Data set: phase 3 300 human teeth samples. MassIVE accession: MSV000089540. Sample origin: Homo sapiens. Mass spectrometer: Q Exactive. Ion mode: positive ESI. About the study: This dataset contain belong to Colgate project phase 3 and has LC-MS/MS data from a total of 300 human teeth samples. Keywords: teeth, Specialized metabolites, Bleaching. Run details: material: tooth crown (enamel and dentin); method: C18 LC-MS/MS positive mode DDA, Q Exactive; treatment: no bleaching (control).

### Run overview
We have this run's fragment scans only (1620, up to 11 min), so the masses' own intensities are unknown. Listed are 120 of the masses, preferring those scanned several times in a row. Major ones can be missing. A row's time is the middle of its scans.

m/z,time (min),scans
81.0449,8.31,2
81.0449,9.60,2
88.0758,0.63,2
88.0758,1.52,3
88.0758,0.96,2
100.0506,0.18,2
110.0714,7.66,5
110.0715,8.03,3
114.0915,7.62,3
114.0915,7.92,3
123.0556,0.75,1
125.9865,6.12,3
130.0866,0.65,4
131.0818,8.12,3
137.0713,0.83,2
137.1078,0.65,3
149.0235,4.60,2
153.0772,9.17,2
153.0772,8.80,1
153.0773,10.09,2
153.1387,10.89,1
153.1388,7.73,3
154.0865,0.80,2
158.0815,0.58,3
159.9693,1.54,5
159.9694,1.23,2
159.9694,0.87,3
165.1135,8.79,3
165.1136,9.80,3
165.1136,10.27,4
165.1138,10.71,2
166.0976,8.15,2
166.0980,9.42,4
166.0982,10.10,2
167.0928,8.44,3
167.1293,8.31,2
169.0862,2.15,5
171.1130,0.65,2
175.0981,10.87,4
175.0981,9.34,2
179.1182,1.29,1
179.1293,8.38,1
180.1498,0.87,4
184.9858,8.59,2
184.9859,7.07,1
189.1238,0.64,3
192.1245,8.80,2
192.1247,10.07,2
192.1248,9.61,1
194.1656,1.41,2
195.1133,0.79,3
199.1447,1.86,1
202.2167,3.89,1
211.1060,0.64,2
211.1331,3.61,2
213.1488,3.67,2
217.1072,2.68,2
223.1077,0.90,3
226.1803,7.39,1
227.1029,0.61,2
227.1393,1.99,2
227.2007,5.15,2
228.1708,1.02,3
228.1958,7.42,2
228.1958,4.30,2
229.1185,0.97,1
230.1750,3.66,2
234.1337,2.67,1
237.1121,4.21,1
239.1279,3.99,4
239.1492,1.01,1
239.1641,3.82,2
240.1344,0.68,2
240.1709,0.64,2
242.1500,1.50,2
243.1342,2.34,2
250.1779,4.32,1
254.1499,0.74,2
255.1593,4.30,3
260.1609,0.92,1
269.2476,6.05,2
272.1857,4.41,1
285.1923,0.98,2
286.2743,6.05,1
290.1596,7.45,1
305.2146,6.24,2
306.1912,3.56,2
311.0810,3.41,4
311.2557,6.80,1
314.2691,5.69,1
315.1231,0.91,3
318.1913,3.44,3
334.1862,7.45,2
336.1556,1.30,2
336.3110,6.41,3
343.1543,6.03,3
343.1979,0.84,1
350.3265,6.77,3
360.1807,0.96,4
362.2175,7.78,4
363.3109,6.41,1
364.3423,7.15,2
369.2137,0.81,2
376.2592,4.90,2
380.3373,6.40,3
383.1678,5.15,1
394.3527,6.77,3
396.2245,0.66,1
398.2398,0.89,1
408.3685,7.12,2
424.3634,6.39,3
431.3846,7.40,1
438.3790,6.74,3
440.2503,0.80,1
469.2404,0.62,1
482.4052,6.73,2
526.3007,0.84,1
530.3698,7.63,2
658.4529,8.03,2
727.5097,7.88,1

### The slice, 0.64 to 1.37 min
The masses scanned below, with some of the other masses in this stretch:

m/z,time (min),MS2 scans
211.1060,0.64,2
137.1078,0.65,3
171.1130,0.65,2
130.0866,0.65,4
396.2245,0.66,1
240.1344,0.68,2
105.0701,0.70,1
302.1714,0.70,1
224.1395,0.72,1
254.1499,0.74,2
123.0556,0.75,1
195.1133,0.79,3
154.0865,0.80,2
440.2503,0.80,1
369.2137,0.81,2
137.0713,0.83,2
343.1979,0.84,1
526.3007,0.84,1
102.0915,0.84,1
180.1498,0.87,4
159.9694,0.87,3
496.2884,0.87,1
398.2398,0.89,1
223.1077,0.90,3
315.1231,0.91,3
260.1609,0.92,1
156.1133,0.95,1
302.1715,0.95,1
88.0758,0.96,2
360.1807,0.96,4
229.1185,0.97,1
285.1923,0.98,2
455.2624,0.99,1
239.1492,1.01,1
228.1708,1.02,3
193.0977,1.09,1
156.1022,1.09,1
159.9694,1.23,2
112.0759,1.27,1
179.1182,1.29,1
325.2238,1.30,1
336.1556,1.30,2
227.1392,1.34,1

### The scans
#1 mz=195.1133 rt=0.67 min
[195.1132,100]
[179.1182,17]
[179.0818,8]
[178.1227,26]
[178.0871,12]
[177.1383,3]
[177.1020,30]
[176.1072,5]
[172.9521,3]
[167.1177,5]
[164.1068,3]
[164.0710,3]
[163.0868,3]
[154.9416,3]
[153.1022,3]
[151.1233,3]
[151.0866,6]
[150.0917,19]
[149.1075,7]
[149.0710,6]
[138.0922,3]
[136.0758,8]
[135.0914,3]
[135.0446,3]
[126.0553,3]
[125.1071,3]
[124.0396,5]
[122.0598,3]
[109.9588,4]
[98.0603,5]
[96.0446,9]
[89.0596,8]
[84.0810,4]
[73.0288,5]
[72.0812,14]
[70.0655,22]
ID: Ion formula C10H15N2O2+; adduct and structure open. Estimated probability 0.91.
Fragment ions:
  70.0655 C4H8N+
  72.0812 C4H10N+
  73.0288 C3H5O2+
  84.0810 C5H10N+
  96.0446 C5H6NO+ (C5H9NO lost)
  98.0603 C5H8NO+ (C5H7NO lost)
  122.0598 C7H8NO+ (C3H7NO lost)
  124.0396 C6H6NO2+ (C4H9N lost)
  125.1071 C7H13N2+ (C3H2O2 lost)
  126.0553 C6H8NO2+ (C4H7N lost)
  135.0446 C8H7O2+ (C2H8N2 lost)
  135.0914 C8H11N2+ (C2H4O2 lost)
  136.0758 C8H10NO+ (C2H5NO lost)
  138.0922 C8H12NO+ (C2H3NO lost)
  149.0710 C8H9N2O+ (C2H6O lost)
  149.1075 C9H13N2+ (CH2O2 lost)
  150.0917 C9H12NO+ (CH3NO lost)
  151.0866 C8H11N2O+ (C2H4O lost)
  151.1233 C9H15N2+ (CO2 lost)
  153.1022 C8H13N2O+ (C2H2O lost)
  163.0868 C9H11N2O+ (CH4O lost)
  164.0710 C9H10NO2+ (CH5N lost)
  167.1177 C9H15N2O+ (CO lost)
  177.1020 C10H13N2O+ (H2O lost)
  178.0871 C10H12NO2+ (NH3 lost)
  179.0818 C9H11N2O2+ (CH4 lost)
  195.1132 precursor
Chance of each structure for C10H14N2O2 [M+H]+:
  O=C1C2CCCN2C(=O)C2CCCN12: 0.14
  Laccarin, CC(O)=C1C(O)=NC2C1=NCCC2C: 0.06
  other: 0.80

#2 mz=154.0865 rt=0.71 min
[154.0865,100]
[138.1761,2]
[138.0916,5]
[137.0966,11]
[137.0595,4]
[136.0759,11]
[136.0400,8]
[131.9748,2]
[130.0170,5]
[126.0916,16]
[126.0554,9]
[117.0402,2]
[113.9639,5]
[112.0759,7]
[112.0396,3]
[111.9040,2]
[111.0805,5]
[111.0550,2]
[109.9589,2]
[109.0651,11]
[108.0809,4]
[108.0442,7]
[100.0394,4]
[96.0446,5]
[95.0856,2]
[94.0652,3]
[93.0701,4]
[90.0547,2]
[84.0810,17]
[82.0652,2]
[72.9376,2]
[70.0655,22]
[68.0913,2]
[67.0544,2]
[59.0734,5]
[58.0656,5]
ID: Ion formula C8H12NO2+; adduct and structure open. Estimated probability 1.00.
Fragment ions:
  58.0656 C3H8N+ (C5H4O2 lost)
  67.0544 C5H7+ (C3H5NO2 lost)
  70.0655 C4H8N+ (C4H4O2 lost)
  82.0652 C5H8N+ (C3H4O2 lost)
  84.0810 C5H10N+ (C3H2O2 lost)
  90.0547 C3H8NO2+ (C5H4 lost)
  93.0701 C7H9+ (CH3NO2 lost)
  94.0652 C6H8N+ (C2H4O2 lost)
  95.0856 C7H11+ (CHNO2 lost)
  96.0446 C5H6NO+ (C3H6O lost)
  100.0394 C4H6NO2+ (C4H6 lost)
  108.0442 C6H6NO+ (C2H6O lost)
  108.0809 C7H10N+ (CH2O2 lost)
  109.0651 C7H9O+ (CH3NO lost)
  111.0805 C7H11O+ (HNCO lost)
  112.0396 C5H6NO2+ (C3H6 lost)
  112.0759 C6H10NO+ (C2H2O lost)
  126.0554 C6H8NO2+ (C2H4 lost)
  126.0916 C7H12NO+ (CO lost)
  136.0759 C8H10NO+ (H2O lost)
  137.0595 C8H9O2+ (NH3 lost)
  154.0865 precursor

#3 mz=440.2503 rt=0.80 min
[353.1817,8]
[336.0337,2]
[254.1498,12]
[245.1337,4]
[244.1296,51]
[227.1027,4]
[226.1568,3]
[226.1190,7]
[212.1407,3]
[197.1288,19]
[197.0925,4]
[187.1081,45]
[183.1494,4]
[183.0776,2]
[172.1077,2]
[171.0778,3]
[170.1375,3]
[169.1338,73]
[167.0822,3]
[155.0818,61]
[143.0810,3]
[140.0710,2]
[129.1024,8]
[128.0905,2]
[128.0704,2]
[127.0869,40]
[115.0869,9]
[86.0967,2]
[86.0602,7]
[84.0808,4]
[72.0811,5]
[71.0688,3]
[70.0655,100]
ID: Ion C20H34N5O6+, likely [M+H]+ of C20H33N5O6; structure open. Estimated probability 0.99. Likely class: Polypeptides.
Fragment ions:
  70.0655 C4H8N+
  72.0811 C4H10N+
  86.0602 C4H8NO+
  115.0869 C5H11N2O+
  127.0869 C6H11N2O+
  129.1024 C6H13N2O+
  155.0818 C7H11N2O2+
  169.1338 C9H17N2O+
  183.1494 C10H19N2O+
  187.1081 C8H15N2O3+
  197.1288 C10H17N2O2+
  226.1190 C10H16N3O3+
  227.1027 C10H15N2O4+
  244.1296 C10H18N3O4+
  254.1498 C12H20N3O3+
  353.1817 C16H25N4O5+ (C4H9NO lost)
Chance of each structure for C20H33N5O6 [M+H]+:
  CC(NC(=O)C1CCCN1C(=O)CNC(=O)C(NC(=O)C1CCCN1)C(C)C)C(=O)O (in silico): 0.20
  other: 0.80

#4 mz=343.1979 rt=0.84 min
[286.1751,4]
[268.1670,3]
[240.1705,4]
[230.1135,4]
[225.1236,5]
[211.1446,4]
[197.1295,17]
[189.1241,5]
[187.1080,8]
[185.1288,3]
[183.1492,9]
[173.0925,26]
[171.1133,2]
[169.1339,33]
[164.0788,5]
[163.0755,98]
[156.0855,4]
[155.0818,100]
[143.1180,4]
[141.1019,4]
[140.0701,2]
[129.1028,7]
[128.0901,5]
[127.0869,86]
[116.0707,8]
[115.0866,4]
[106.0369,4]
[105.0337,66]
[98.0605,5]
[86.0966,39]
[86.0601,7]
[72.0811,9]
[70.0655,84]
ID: Ion C15H27N4O5+, likely [M+H]+ of C15H26N4O5; structure open. Estimated probability 1.00.
Fragment ions:
  70.0655 C4H8N+
  72.0811 C4H10N+
  86.0601 C4H8NO+
  86.0966 C5H12N+
  98.0605 C5H8NO+
  105.0337 C7H5O+
  116.0707 C5H10NO2+
  127.0869 C6H11N2O+
  129.1028 C6H13N2O+
  143.1180 C7H15N2O+
  155.0818 C7H11N2O2+
  163.0755 C10H11O2+
  169.1339 C9H17N2O+
  173.0925 C7H13N2O3+
  183.1492 C10H19N2O+
  187.1080 C8H15N2O3+
  189.1241 C8H17N2O3+
  197.1295 C10H17N2O2+
  225.1236 C11H17N2O3+

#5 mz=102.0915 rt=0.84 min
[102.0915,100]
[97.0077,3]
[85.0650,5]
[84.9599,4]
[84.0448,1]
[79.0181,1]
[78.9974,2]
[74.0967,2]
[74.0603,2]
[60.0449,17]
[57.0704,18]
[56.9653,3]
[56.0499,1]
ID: Ion formula C5H12NO+; adduct and structure open. Estimated probability 1.00.
Fragment ions:
  56.0499 C3H6N+ (C2H6O lost)
  57.0704 C4H9+ (CH3NO lost)
  60.0449 C2H6NO+ (C3H6 lost)
  74.0603 C3H8NO+ (C2H4 lost)
  74.0967 C4H12N+ (CO lost)
  85.0650 C5H9O+ (NH3 lost)
  102.0915 precursor

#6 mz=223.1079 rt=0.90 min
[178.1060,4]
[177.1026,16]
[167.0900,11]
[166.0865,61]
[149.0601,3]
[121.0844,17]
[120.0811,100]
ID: [M+H]+ of Glycyl-L-phenylalanine (C11H14N2O3); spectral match. NCC(=O)NC(Cc1ccccc1)C(=O)O.
Fragment ions:
  120.0811 C8H10N+ phenylalanine immonium
  149.0601 C9H9O2+ (*C(Cc1ccccc1)C(=O)O)
  166.0865 C9H12NO2+ (*NC(Cc1ccccc1)C(=O)O)
  177.1026 C10H13N2O+ (CH2O2 lost)

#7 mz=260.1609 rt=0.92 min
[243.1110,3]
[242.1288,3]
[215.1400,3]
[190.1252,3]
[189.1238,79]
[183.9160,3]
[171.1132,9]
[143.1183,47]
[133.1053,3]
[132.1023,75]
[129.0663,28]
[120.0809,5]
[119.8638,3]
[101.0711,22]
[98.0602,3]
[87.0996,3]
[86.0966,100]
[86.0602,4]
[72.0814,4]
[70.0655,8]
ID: Level 3: related to the [M+H]+ ion of Gly-Ile, CCC(C)C(NC(=O)CN)C(=O)O, with +C3H5NO (+71.0371 Da). So [M+H]+ of C11H21N3O4. Treat the relationship as a lead only.
Fragment ions:
  70.0655 C4H8N+
  72.0814 C4H10N+
  86.0602 C4H8NO+
  86.0966 C5H12N+
  120.0809 C8H10N+
  132.1023 C6H14NO2+
  143.1183 C7H15N2O+
  171.1132 C8H15N2O2+ (C3H7NO2 lost)
  189.1238 C8H17N2O3+ (C3H5NO lost)
  215.1400 C10H19N2O3+ (CH3NO lost)

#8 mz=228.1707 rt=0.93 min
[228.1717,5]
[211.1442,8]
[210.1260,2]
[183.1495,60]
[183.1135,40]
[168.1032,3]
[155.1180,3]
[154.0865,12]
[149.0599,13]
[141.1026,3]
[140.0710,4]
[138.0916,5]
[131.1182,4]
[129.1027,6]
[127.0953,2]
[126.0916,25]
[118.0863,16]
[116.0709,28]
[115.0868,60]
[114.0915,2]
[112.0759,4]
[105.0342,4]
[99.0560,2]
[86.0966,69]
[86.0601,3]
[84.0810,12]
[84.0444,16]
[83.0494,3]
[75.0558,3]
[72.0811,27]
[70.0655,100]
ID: Ion formula C11H22N3O2+; adduct and structure open. Estimated probability 0.97.
Fragment ions:
  70.0655 C4H8N+
  72.0811 C4H10N+
  84.0444 C4H6NO+
  84.0810 C5H10N+
  86.0966 C5H12N+
  112.0759 C6H10NO+
  115.0868 C5H11N2O+
  116.0709 C5H10NO2+
  118.0863 C5H12NO2+
  126.0916 C7H12NO+
  129.1027 C6H13N2O+ (C5H9NO lost)
  131.1182 C6H15N2O+ (C5H7NO lost)
  138.0916 C8H12NO+ (C3H10N2O lost)
  154.0865 C8H12NO2+ (C3H10N2 lost)
  183.1135 C9H15N2O2+ (C2H7N lost)
  183.1495 C10H19N2O+ (CH3NO lost)
  211.1442 C11H19N2O2+ (NH3 lost)
  228.1717 precursor

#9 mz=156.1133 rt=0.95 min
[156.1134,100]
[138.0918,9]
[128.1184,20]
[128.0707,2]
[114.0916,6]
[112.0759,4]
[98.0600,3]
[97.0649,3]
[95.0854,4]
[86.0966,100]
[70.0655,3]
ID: Ion C7H14N3O+, likely [M+H]+ of C7H13N3O; structure open. Estimated probability 0.97.
Fragment ions:
  86.0966 C5H12N+ (C2H2N2O lost)
  114.0916 C6H12NO+ (CH2N2 lost)
  128.1184 C6H14N3+ (CO lost)
  156.1134 precursor
Chance of each structure for C7H13N3O [M+H]+:
  2-amino-4,4-diethyl-1H-imidazol-5-one, CCC1(CC)N=C(N)NC1=O: 0.18
  2-amino-4-butyl-1,4-dihydroimidazol-5-one, CCCCC1N=C(N)NC1=O: 0.14
  2-amino-4-(2-methylpropyl)-1,4-dihydroimidazol-5-one, CC(C)CC1N=C(N)NC1=O: 0.10
  other: 0.58

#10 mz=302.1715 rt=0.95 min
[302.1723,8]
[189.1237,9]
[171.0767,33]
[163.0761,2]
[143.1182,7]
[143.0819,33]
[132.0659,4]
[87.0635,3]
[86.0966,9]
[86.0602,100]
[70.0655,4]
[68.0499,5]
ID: Ion C13H24N3O5+, likely [M+H]+ of C13H23N3O5; structure open. Estimated probability 0.99.
Fragment ions:
  68.0499 C4H6N+
  86.0602 C4H8NO+
  86.0966 C5H12N+
  143.0819 C6H11N2O2+
  143.1182 C7H15N2O+
  171.0767 C7H11N2O3+
  189.1237 C8H17N2O3+
  302.1723 precursor
Chance of each structure for C13H23N3O5 [M+H]+:
  CC(C)CC(NC(=O)CNC(=O)C1CC(O)CN1)C(=O)O (in silico): 0.10
  CCC(C)C(NC(=O)CNC(=O)C1CC(O)CN1)C(=O)O (in silico): 0.06
  other: 0.84

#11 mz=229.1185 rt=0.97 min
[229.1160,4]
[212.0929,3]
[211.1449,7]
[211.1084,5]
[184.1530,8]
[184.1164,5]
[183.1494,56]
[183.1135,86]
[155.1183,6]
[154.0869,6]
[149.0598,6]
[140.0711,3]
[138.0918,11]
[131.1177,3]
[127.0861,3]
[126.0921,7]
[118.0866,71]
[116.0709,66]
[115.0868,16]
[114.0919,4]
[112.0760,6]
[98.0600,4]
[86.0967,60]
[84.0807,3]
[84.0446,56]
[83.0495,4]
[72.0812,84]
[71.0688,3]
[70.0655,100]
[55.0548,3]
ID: Ion C10H17N2O4+, likely [M+H]+ of C10H16N2O4; structure open. Estimated probability 0.93. Likely class: Carboxylic acids and derivatives.
Fragment ions:
  70.0655 C4H8N+
  72.0812 C4H10N+
  84.0446 C4H6NO+
  86.0967 C5H12N+
  98.0600 C5H8NO+
  112.0760 C6H10NO+
  115.0868 C5H11N2O+
  116.0709 C5H10NO2+
  118.0866 C5H12NO2+
  126.0921 C7H12NO+
  138.0918 C8H12NO+ (C2H5NO3 lost)
  149.0598 C9H9O2+
  154.0869 C8H12NO2+ (C2H5NO2 lost)
  155.1183 C8H15N2O+ (C2H2O3 lost)
  183.1135 C9H15N2O2+ (CH2O2 lost)
  211.1084 C10H15N2O3+ (H2O lost)

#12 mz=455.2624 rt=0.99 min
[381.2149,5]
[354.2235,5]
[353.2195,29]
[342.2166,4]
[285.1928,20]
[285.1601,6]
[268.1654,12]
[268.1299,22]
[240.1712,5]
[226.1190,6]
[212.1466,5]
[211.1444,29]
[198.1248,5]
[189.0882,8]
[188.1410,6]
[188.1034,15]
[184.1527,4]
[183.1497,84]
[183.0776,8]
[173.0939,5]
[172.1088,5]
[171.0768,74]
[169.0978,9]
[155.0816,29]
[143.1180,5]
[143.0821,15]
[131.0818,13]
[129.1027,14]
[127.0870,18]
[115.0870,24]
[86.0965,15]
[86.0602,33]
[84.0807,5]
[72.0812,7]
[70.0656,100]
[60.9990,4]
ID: Ion C20H35N6O6+, likely [M+H]+ of C20H34N6O6; structure open. Estimated probability 0.99.
Fragment ions:
  70.0656 C4H8N+
  72.0812 C4H10N+
  84.0807 C5H10N+
  86.0602 C4H8NO+
  86.0965 C5H12N+
  115.0870 C5H11N2O+
  127.0870 C6H11N2O+
  129.1027 C6H13N2O+
  131.0818 C5H11N2O2+
  143.0821 C6H11N2O2+
  143.1180 C7H15N2O+
  155.0816 C7H11N2O2+
  169.0978 C8H13N2O2+
  171.0768 C7H11N2O3+
  172.1088 C7H14N3O2+
  183.0776 C8H11N2O3+
  183.1497 C10H19N2O+
  188.1034 C7H14N3O3+
  198.1248 C9H16N3O2+
  211.1444 C11H19N2O2+
  226.1190 C10H16N3O3+
  240.1712 C12H22N3O2+
  268.1299 C12H18N3O4+
  268.1654 C13H22N3O3+
  285.1601 C17H21N2O2+
  285.1928 C13H25N4O3+
  353.2195 C17H29N4O4+
  381.2149 C18H29N4O5+ (C2H6N2O lost)

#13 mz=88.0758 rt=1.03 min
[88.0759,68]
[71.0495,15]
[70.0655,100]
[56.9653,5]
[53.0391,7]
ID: Ion C4H10NO+, likely [M+H]+ of C4H9NO; structure open. Estimated probability 0.95.
Fragment ions:
  53.0391 C4H5+ (H2O + NH3 lost)
  70.0655 C4H8N+ (H2O lost)
  71.0495 C4H7O+ (NH3 lost)
  88.0759 precursor
Chance of each structure for C4H9NO [M+H]+:
  3-iminobutan-2-ol, CC(=N)C(C)O: 0.12
  4-iminobutan-2-ol, CC(O)CC=N: 0.08
  4-iminobutan-1-ol, N=CCCCO: 0.05
  other: 0.75

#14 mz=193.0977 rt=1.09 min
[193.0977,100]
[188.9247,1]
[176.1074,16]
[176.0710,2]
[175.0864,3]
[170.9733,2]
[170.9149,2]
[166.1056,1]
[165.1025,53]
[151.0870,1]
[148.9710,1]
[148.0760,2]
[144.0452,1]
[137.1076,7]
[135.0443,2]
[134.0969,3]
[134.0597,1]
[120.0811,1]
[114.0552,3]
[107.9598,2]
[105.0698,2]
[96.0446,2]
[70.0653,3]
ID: Ion formula C10H13N2O2+; adduct and structure open. Estimated probability 0.98.
Fragment ions:
  70.0653 C4H8N+
  96.0446 C5H6NO+ (C5H7NO lost)
  105.0698 C8H9+ (C2H4N2O2 lost)
  114.0552 C5H8NO2+ (C5H5N lost)
  134.0969 C9H12N+ (CHNO2 lost)
  137.1076 C8H13N2+ (C2O2 lost)
  165.1025 C9H13N2O+ (CO lost)
  175.0864 C10H11N2O+ (H2O lost)
  176.0710 C10H10NO2+ (NH3 lost)
  193.0977 precursor

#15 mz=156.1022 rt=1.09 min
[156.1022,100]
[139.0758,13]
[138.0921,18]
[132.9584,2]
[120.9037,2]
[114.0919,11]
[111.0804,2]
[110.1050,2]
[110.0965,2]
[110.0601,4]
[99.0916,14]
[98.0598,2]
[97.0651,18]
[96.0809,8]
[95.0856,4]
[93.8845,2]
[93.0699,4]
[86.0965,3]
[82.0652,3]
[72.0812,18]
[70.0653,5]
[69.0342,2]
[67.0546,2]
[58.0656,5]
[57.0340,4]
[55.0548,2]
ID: Ion formula C8H14NO2+; adduct and structure open. Estimated probability 1.00.
Fragment ions:
  55.0548 C4H7+
  57.0340 C3H5O+ (C5H9NO lost)
  58.0656 C3H8N+ (C5H6O2 lost)
  67.0546 C5H7+ (C3H7NO2 lost)
  69.0342 C4H5O+ (C4H9NO lost)
  70.0653 C4H8N+ (C4H6O2 lost)
  72.0812 C4H10N+ (C4H4O2 lost)
  82.0652 C5H8N+ (C3H6O2 lost)
  86.0965 C5H12N+ (C3H2O2 lost)
  93.0699 C7H9+ (CH5NO2 lost)
  95.0856 C7H11+ (CH3NO2 lost)
  96.0809 C6H10N+ (C2H4O2 lost)
  97.0651 C6H9O+ (C2H5NO lost)
  98.0598 C5H8NO+ (C3H6O lost)
  110.0601 C6H8NO+ (C2H6O lost)
  110.0965 C7H12N+ (CH2O2 lost)
  111.0804 C7H11O+ (CH3NO lost)
  114.0919 C6H12NO+ (C2H2O lost)
  138.0921 C8H12NO+ (H2O lost)
  139.0758 C8H11O2+ (NH3 lost)
  156.1022 precursor

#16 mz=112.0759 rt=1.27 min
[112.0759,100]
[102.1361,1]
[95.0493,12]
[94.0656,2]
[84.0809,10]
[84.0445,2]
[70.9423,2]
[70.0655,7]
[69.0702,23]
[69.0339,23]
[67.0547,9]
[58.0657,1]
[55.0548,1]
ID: Ion formula C6H10NO+; adduct and structure open. Estimated probability 0.99.
Fragment ions:
  55.0548 C4H7+ (C2H3NO lost)
  58.0657 C3H8N+ (C3H2O lost)
  67.0547 C5H7+ (CH3NO lost)
  69.0339 C4H5O+ (C2H5N lost)
  69.0702 C5H9+ (HNCO lost)
  70.0655 C4H8N+ (C2H2O lost)
  84.0445 C4H6NO+ (C2H4 lost)
  84.0809 C5H10N+ (CO lost)
  94.0656 C6H8N+ (H2O lost)
  95.0493 C6H7O+ (NH3 lost)
  112.0759 precursor

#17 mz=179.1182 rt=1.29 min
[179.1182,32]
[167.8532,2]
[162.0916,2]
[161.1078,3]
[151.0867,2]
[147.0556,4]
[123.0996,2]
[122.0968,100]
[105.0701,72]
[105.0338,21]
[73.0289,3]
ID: Ion formula C10H15N2O+; adduct and structure open. Estimated probability 1.00. Likely class: Carboxylic acids and derivatives.
Fragment ions:
  105.0338 C7H5O+ (C3H10N2 lost)
  105.0701 C8H9+ (C2H6N2O lost)
  122.0968 C8H12N+ (C2H3NO lost)
  179.1182 precursor

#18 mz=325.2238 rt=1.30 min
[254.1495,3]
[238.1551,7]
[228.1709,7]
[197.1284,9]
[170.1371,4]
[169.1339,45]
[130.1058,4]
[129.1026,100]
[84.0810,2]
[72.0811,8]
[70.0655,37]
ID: Ion C16H29N4O3+, likely [M+H]+ of C16H28N4O3; structure open. Estimated probability 0.97. Likely class: Carboxylic acids and derivatives.
Fragment ions:
  70.0655 C4H8N+
  72.0811 C4H10N+
  129.1026 C6H13N2O+
  169.1339 C9H17N2O+
  197.1284 C10H17N2O2+
  228.1709 C11H22N3O2+ (C5H7NO lost)
  238.1551 C12H20N3O2+ (C4H9NO lost)
Chance of each structure for C16H28N4O3 [M+H]+:
  CC(C)C(NC(=O)C1CCCN1)C(=O)NCC(=O)N1CCCC1 (in silico): 0.15
  other: 0.85

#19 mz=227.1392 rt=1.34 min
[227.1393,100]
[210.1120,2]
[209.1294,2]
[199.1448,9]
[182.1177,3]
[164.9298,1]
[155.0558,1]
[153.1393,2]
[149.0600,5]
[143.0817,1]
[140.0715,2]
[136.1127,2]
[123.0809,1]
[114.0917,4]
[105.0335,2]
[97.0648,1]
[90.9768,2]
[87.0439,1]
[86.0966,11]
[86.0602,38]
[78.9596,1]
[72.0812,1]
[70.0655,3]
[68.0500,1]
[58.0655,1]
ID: Tentative: cyclo(L-Leu-L-4-Hyp) (C11H18N2O3, [M+H]+), OC1CC2C(=O)NC(CC(C)C)C(=O)N2C1, or a close isomer.
Fragment ions:
  68.0500 C4H6N+
  86.0602 C4H8NO+
  86.0966 C5H12N+
  114.0917 C6H12NO+
  136.1127 C9H14N+ (C2H5NO3 lost)
  143.0817 C6H11N2O2+ (C5H8O lost)
  153.1393 C9H17N2+ (C2H2O3 lost)
  182.1177 C10H16NO2+ (CH3NO lost)
  199.1448 C10H19N2O2+ (CO lost)
  210.1120 C11H16NO3+ (NH3 lost)
  227.1393 precursor

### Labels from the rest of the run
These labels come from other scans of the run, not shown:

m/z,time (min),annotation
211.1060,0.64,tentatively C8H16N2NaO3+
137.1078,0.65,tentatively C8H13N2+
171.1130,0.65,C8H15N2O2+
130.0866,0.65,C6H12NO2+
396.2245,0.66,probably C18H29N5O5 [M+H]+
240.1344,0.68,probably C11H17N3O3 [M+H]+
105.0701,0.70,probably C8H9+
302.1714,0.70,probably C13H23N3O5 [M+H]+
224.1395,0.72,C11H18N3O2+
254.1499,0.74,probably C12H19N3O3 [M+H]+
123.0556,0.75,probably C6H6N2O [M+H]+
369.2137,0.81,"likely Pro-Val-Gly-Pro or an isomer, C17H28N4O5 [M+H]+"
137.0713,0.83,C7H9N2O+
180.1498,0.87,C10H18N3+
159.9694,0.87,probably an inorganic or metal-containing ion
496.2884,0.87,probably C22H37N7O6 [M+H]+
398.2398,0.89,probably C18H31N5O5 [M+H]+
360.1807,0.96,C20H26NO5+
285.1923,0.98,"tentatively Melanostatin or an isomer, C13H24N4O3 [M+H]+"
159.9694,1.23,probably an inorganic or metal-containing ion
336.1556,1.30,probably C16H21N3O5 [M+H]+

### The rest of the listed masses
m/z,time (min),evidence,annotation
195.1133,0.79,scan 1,C10H15N2O2+
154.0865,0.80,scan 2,C8H12NO2+
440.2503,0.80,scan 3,probably C20H33N5O6 [M+H]+
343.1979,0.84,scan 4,probably C15H26N4O5 [M+H]+
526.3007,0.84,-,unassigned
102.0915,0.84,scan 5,C5H12NO+
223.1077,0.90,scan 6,"putatively Glycyl-L-phenylalanine, C11H14N2O3 [M+H]+"
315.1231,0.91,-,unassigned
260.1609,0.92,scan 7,probably C11H21N3O4 [M+H]+
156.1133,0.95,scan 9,probably C7H13N3O [M+H]+
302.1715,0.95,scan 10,probably C13H23N3O5 [M+H]+
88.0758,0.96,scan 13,probably C4H9NO [M+H]+
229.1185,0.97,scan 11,probably C10H16N2O4 [M+H]+
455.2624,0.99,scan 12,probably C20H34N6O6 [M+H]+
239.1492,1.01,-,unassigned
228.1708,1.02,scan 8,C11H22N3O2+
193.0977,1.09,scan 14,C10H13N2O2+
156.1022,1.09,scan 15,C8H14NO2+
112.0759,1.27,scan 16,C6H10NO+
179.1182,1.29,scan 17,C10H15N2O+
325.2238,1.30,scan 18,probably C16H28N4O3 [M+H]+
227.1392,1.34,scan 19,"tentatively cyclo(L-Leu-L-4-Hyp) or an isomer, C11H18N2O3 [M+H]+"